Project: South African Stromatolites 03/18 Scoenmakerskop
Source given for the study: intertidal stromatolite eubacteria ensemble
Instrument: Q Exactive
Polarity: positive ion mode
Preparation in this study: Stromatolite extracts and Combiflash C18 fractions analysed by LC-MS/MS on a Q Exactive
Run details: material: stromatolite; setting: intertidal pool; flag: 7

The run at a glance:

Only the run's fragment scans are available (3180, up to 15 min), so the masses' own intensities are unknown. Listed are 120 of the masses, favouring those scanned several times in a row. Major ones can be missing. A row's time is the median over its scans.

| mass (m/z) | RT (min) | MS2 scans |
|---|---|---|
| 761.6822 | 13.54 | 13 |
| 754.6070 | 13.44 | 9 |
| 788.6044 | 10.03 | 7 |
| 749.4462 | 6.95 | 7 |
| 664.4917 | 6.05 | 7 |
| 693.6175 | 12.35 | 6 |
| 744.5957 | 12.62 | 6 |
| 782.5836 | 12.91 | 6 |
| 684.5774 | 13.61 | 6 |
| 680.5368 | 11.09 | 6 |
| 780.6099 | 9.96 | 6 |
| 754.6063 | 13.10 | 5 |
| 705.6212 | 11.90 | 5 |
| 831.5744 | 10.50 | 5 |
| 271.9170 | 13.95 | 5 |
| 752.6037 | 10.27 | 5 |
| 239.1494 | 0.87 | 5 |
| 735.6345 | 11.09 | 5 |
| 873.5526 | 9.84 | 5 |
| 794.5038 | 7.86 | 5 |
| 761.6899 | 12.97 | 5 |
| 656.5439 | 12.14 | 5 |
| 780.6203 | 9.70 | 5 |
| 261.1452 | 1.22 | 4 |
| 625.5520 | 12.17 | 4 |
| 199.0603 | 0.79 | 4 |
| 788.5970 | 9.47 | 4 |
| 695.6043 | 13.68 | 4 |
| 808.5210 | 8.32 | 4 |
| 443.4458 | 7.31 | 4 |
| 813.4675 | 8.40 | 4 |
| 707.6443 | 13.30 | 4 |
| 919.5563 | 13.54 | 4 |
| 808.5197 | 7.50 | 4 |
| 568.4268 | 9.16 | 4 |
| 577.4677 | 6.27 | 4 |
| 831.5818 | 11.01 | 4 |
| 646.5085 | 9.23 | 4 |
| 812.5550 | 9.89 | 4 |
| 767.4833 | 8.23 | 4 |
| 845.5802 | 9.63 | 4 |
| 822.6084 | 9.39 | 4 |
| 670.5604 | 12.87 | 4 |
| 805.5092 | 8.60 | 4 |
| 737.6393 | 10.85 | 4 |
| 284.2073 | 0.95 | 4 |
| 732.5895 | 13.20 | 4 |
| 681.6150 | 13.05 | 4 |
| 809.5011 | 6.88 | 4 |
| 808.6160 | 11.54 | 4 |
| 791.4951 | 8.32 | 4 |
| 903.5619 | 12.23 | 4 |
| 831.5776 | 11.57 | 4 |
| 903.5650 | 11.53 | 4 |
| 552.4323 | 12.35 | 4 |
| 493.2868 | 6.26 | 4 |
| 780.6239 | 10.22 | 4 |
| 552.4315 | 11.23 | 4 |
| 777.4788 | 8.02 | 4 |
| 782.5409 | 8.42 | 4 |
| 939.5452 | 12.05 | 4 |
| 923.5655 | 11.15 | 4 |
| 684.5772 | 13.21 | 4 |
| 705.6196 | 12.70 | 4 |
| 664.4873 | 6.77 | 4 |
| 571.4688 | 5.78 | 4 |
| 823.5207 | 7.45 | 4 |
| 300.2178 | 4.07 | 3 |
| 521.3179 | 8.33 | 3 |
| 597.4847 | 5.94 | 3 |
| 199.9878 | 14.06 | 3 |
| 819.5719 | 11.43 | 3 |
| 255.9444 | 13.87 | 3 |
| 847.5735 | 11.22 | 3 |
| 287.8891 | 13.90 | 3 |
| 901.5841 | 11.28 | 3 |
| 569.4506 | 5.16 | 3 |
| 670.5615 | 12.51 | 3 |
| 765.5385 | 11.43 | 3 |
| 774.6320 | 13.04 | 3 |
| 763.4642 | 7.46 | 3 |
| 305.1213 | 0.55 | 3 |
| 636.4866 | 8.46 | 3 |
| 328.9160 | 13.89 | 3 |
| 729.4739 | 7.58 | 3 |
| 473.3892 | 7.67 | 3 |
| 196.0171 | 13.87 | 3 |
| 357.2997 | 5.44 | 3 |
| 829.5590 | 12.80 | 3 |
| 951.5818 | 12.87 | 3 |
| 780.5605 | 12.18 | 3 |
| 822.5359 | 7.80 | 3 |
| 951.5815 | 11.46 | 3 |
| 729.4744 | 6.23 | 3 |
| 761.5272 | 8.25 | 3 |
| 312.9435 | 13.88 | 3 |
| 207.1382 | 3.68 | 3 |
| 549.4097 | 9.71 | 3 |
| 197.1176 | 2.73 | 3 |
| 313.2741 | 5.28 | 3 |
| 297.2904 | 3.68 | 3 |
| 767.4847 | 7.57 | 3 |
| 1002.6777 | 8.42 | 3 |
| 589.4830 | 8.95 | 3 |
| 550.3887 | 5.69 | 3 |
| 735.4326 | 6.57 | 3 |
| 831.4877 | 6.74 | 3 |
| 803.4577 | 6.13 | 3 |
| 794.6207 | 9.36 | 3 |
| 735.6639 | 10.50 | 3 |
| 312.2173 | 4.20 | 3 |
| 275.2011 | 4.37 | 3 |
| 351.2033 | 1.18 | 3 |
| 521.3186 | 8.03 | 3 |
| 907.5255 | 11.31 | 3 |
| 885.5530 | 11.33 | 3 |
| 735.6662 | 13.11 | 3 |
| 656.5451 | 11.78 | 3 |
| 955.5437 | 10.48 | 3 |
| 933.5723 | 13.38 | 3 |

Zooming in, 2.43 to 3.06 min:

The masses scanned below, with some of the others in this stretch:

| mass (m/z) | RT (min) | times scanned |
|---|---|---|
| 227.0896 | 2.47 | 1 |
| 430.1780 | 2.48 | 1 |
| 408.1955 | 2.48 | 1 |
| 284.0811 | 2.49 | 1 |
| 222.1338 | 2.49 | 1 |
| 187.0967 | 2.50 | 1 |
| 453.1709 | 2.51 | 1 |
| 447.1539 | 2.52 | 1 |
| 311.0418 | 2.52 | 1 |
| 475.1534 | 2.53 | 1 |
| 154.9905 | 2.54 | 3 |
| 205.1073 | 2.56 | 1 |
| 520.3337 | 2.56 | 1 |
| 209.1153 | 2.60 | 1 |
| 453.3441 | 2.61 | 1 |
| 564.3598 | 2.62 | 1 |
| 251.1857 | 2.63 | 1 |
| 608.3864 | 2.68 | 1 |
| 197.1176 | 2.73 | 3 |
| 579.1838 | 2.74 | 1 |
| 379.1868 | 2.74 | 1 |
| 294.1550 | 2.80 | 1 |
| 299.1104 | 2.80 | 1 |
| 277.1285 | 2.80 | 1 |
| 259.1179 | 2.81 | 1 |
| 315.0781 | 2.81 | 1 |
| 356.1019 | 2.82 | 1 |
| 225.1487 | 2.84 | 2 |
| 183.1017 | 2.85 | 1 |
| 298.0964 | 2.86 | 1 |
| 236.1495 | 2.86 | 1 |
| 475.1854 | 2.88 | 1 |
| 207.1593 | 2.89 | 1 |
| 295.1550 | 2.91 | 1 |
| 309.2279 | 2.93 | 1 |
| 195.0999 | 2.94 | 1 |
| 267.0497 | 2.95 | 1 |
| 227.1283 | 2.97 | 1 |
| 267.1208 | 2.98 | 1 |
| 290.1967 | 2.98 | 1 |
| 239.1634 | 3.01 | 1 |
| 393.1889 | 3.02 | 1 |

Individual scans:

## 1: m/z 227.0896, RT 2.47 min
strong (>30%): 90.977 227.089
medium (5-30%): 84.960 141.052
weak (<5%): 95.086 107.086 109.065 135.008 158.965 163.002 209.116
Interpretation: Composition C9H16NaO5+; not identified further. Another ion of the same compound would help confirm this.

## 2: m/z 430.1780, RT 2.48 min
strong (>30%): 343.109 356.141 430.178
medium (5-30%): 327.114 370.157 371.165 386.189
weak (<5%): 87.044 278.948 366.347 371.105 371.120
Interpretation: Tentative composition C20H29N3NaO4S+. Another ion of the same compound would help confirm this.
Peaks: m/z 327.114 C16H20N2NaO2S+ | m/z 343.109 C16H20N2NaO3S+ | m/z 356.141 C17H23N3NaO2S+ | m/z 370.157 C18H25N3NaO2S+ | m/z 386.189 C19H29N3NaO2S+ | m/z 430.178 C20H29N3NaO4S+ precursor

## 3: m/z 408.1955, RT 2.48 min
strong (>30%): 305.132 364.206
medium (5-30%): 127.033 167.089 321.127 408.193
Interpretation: Tentative composition C20H30N3O4S+.
Peaks: m/z 127.033 C5H7N2S+ | m/z 167.089 C10H15S+ | m/z 305.132 C16H21N2O2S+ | m/z 321.127 C16H21N2O3S+ | m/z 364.206 C19H30N3O2S+ | m/z 408.193 C20H30N3O4S+ precursor

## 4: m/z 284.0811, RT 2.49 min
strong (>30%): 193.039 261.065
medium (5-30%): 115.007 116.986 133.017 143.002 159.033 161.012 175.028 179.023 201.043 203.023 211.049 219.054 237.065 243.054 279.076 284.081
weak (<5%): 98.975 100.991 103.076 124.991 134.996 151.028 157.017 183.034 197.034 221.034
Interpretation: Likely metal adduct ion.

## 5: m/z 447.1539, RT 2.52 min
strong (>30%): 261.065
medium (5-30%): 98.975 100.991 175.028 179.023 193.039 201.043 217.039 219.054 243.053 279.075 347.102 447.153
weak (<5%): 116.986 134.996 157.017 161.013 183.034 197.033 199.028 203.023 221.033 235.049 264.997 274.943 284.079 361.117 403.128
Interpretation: Likely metal adduct ion.

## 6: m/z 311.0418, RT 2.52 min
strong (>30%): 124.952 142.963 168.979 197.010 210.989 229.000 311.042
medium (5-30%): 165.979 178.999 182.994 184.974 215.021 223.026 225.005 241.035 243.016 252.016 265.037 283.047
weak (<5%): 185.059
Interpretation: Neutral losses: CO to 283.047, C5H8O4 to 178.999.

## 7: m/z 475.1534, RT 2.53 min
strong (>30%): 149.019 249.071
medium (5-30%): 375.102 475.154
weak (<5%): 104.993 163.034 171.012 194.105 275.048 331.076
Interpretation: Formula candidates: C23H27N2O7S+, score 0.33.

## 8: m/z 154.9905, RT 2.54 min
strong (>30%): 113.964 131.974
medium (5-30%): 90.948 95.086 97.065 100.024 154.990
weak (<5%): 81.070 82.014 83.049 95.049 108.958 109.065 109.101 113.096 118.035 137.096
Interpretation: Reads as iron adduct ion (FeC4H7N2O+).

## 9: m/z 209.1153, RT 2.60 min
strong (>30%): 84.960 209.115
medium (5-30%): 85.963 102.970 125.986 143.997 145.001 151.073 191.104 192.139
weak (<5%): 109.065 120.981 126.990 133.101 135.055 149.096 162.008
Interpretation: Tentative composition C10H18NaO3+. A better scan would help confirm this. Some main peaks are unassigned, so the spectrum may be mixed.

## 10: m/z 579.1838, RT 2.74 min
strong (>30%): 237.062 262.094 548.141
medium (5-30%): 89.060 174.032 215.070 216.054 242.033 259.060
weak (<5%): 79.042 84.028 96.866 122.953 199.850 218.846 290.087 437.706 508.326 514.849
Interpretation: Neutral losses: CH5N to 548.141. By mass alone: 89.060 C4H9O2+. Formula candidates: C26H31N2O13+, score 0.20.

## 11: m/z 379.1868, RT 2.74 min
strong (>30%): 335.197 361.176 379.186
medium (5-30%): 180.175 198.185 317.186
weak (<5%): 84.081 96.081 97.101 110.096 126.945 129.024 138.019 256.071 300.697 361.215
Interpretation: Tentative composition C19H27N2O6+.
Peaks: m/z 84.081 C5H10N+ | m/z 180.175 C12H22N+ | m/z 317.186 C18H25N2O3+ | m/z 335.197 C18H27N2O4+ | m/z 361.176 C19H25N2O5+ | m/z 379.186 C19H27N2O6+ precursor

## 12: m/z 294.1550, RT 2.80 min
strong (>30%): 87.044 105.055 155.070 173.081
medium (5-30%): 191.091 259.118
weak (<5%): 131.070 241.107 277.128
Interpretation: Tentatively 3R-[3R-(3R-Hydroxybutyryloxy)-butyryloxy)buteric acid, CC(O)CC(=O)OC(C)CC(=O)OC(C)CC(=O)O or a related isomer (C12H20O7, [M+NH4]+).
Possible structures for C12H20O7 [M+NH4]+ (probability): 3R-[3R-(3R-Hydroxybutyryloxy)-butyryloxy)buteric acid, CC(O)CC(=O)OC(C)CC(=O)OC(C)CC(=O)O (0.41) | none of these (0.59)
Peaks: m/z 87.044 C4H7O2+ | m/z 105.055 C4H9O3+ | m/z 155.070 C8H11O3+ | m/z 173.081 C8H13O4+ | m/z 191.091 C8H15O5+ | m/z 259.118 C12H19O6+

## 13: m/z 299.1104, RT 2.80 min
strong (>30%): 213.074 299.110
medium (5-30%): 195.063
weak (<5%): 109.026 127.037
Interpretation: Appears at about the same time as scan 12, and the two masses fit one molecule, C12H20O7, as [M+NH4]+ there and [M+Na]+ here. Tentatively 3R-[3R-(3R-Hydroxybutyryloxy)-butyryloxy)buteric acid, CC(O)CC(=O)OC(C)CC(=O)OC(C)CC(=O)O or a related isomer (C12H20O7, [M+Na]+).
Possible structures for C12H20O7 [M+Na]+ (probability): 3R-[3R-(3R-Hydroxybutyryloxy)-butyryloxy)buteric acid, CC(O)CC(=O)OC(C)CC(=O)OC(C)CC(=O)O (0.41) | none of these (0.59)
Peaks: m/z 127.037 C4H8NaO3+ | m/z 195.063 C8H12NaO4+ | m/z 213.074 C8H14NaO5+ | m/z 299.110 C12H20NaO7+ precursor

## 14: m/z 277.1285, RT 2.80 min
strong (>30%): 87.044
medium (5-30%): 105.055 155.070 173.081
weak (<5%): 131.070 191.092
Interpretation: Appears at about the same time as scan 12, and the two masses fit one molecule, C12H20O7, as [M+NH4]+ there and [M+H]+ here. Tentatively 3R-[3R-(3R-Hydroxybutyryloxy)-butyryloxy)buteric acid, CC(O)CC(=O)OC(C)CC(=O)OC(C)CC(=O)O or a related isomer (C12H20O7, [M+H]+).
Possible structures for C12H20O7 [M+H]+ (probability): 3R-[3R-(3R-Hydroxybutyryloxy)-butyryloxy)buteric acid, CC(O)CC(=O)OC(C)CC(=O)OC(C)CC(=O)O (0.33) | none of these (0.67)
Peaks: m/z 87.044 C4H7O2+ | m/z 105.055 C4H9O3+ | m/z 155.070 C8H11O3+ | m/z 173.081 C8H13O4+ | m/z 191.092 C8H15O5+

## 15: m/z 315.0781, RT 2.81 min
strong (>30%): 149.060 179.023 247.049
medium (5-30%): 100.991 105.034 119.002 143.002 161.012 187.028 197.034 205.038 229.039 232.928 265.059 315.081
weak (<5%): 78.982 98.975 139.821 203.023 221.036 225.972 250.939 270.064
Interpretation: Reads as calcium adduct ion (CaC15H17NO4+).

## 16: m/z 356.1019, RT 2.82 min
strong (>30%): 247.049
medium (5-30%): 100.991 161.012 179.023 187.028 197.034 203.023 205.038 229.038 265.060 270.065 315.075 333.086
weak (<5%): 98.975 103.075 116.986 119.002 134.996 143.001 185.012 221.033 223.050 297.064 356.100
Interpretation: Likely metal adduct ion.

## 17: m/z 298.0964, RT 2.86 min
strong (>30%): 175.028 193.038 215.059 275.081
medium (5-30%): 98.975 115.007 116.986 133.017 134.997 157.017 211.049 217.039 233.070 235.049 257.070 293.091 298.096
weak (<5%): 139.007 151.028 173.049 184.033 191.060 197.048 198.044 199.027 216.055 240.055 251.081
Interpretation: Likely metal adduct ion.

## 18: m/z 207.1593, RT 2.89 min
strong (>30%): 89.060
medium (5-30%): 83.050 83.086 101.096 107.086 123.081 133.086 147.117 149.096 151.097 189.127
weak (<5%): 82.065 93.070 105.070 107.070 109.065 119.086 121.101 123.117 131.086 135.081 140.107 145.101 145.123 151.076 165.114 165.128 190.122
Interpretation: Tentatively Triethylene glycol monobutyl ether, CCCCOCCOCCOCCO (C10H22O4, [M+H]+). Class: Organooxygen compounds.
Possible structures for C10H22O4 [M+H]+ (probability): Triethylene glycol monobutyl ether, CCCCOCCOCCOCCO (0.61) | none of these (0.39)
Peaks: m/z 83.050 C5H7O+ | m/z 83.086 C6H11+ | m/z 89.060 C4H9O2+ | m/z 101.096 C6H13O+ | m/z 107.086 C8H11+ | m/z 123.081 C8H11O+ | m/z 133.086 C6H13O3+ | m/z 151.097 C6H15O4+

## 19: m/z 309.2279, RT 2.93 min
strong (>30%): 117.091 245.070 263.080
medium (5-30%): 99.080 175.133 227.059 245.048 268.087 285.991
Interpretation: C15H33O6+; most likely C15H32O6 as [M+H]+. No structure assigned.

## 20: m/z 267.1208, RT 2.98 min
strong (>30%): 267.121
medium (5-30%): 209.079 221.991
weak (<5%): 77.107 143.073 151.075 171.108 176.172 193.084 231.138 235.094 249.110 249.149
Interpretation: Tentative composition C12H20NaO5+.
Peaks: m/z 151.075 C9H11O2+ | m/z 193.084 C9H14NaO3+ | m/z 209.079 C9H14NaO4+ | m/z 235.094 C11H16NaO4+ | m/z 249.110 C12H18NaO4+ | m/z 267.121 C12H20NaO5+ precursor

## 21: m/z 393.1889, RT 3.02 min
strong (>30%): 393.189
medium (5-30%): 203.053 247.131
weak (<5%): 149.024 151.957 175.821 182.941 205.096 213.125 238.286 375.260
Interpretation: Tentative composition C19H30NaO7+.
Peaks: m/z 149.024 C8H5O3+ | m/z 203.053 C6H12NaO6+ | m/z 213.125 C13H18NaO+ | m/z 247.131 C13H20NaO3+ | m/z 393.189 C19H30NaO7+ precursor

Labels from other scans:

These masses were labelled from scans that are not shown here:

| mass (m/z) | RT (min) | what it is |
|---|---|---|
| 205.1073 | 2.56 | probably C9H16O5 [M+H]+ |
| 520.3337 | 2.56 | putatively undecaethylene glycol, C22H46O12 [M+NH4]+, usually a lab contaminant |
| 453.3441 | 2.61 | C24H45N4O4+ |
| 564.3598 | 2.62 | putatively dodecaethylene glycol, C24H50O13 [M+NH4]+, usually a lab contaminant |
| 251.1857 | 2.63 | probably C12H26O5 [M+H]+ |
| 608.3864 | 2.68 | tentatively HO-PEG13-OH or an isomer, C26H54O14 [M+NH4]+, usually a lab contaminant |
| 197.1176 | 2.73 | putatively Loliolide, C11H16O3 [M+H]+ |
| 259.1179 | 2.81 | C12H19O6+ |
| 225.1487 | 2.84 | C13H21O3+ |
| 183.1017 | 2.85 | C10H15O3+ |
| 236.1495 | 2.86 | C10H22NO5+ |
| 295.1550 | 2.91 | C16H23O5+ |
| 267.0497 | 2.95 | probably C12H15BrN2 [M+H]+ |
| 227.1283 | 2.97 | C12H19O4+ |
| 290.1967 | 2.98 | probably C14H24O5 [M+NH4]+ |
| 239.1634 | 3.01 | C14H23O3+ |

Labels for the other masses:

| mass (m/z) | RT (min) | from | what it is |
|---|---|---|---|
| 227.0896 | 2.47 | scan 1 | probably C9H16NaO5+ |
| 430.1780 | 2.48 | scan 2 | tentatively C20H29N3NaO4S+ |
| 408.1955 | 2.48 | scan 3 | tentatively C20H30N3O4S+ |
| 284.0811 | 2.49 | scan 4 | probably a metal adduct ion |
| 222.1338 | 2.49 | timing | probably [M+NH4]+ of the molecule that gives 205.1073 (C9H16O5) |
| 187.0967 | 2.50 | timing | probably [M+H-H2O]+ of the molecule that gives 205.1073 (C9H16O5) |
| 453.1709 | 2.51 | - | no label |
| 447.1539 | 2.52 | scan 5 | probably a metal adduct ion |
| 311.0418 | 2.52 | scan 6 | no label |
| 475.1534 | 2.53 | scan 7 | no label |
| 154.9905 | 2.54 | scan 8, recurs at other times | probably an iron adduct ion (perhaps background, or a peak's tail) |
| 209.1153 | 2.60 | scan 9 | tentatively C10H18NaO3+ (the spectrum may be mixed) |
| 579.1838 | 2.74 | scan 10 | no label |
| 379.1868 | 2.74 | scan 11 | tentatively C19H27N2O6+ |
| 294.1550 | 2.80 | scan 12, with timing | probably [M+NH4]+ of the molecule that gives 277.1285 (C12H20O7) |
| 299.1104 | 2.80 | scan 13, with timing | probably [M+Na]+ of the molecule that gives 277.1285 (C12H20O7) |
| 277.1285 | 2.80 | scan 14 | tentatively 3R-[3R-(3R-Hydroxybutyryloxy)-butyryloxy)buteric acid or an isomer, C12H20O7 [M+H]+ |
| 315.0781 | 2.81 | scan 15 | probably a calcium adduct ion |
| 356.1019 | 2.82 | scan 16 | probably a metal adduct ion |
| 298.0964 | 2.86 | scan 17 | probably a metal adduct ion |
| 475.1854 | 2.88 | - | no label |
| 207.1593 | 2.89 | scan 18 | tentatively Triethylene glycol monobutyl ether, C10H22O4 [M+H]+, usually a lab contaminant |
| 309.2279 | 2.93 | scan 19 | probably C15H32O6 [M+H]+ |
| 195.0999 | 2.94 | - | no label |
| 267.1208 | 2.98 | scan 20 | tentatively C12H20NaO5+ |
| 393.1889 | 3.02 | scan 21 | tentatively C19H30NaO7+ |

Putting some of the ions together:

- At 2.56 min, 3 masses probably come from one molecule, C9H16O5: 205.1073 [M+H]+, 222.1338 [M+NH4]+ and 187.0967 [M+H-H2O]+.
- At 2.80 min, 3 masses probably come from one molecule, tentatively 3R-[3R-(3R-Hydroxybutyryloxy)-butyryloxy)buteric acid or an isomer (C12H20O7): 277.1285 [M+H]+, 299.1104 [M+Na]+ and 294.1550 [M+NH4]+.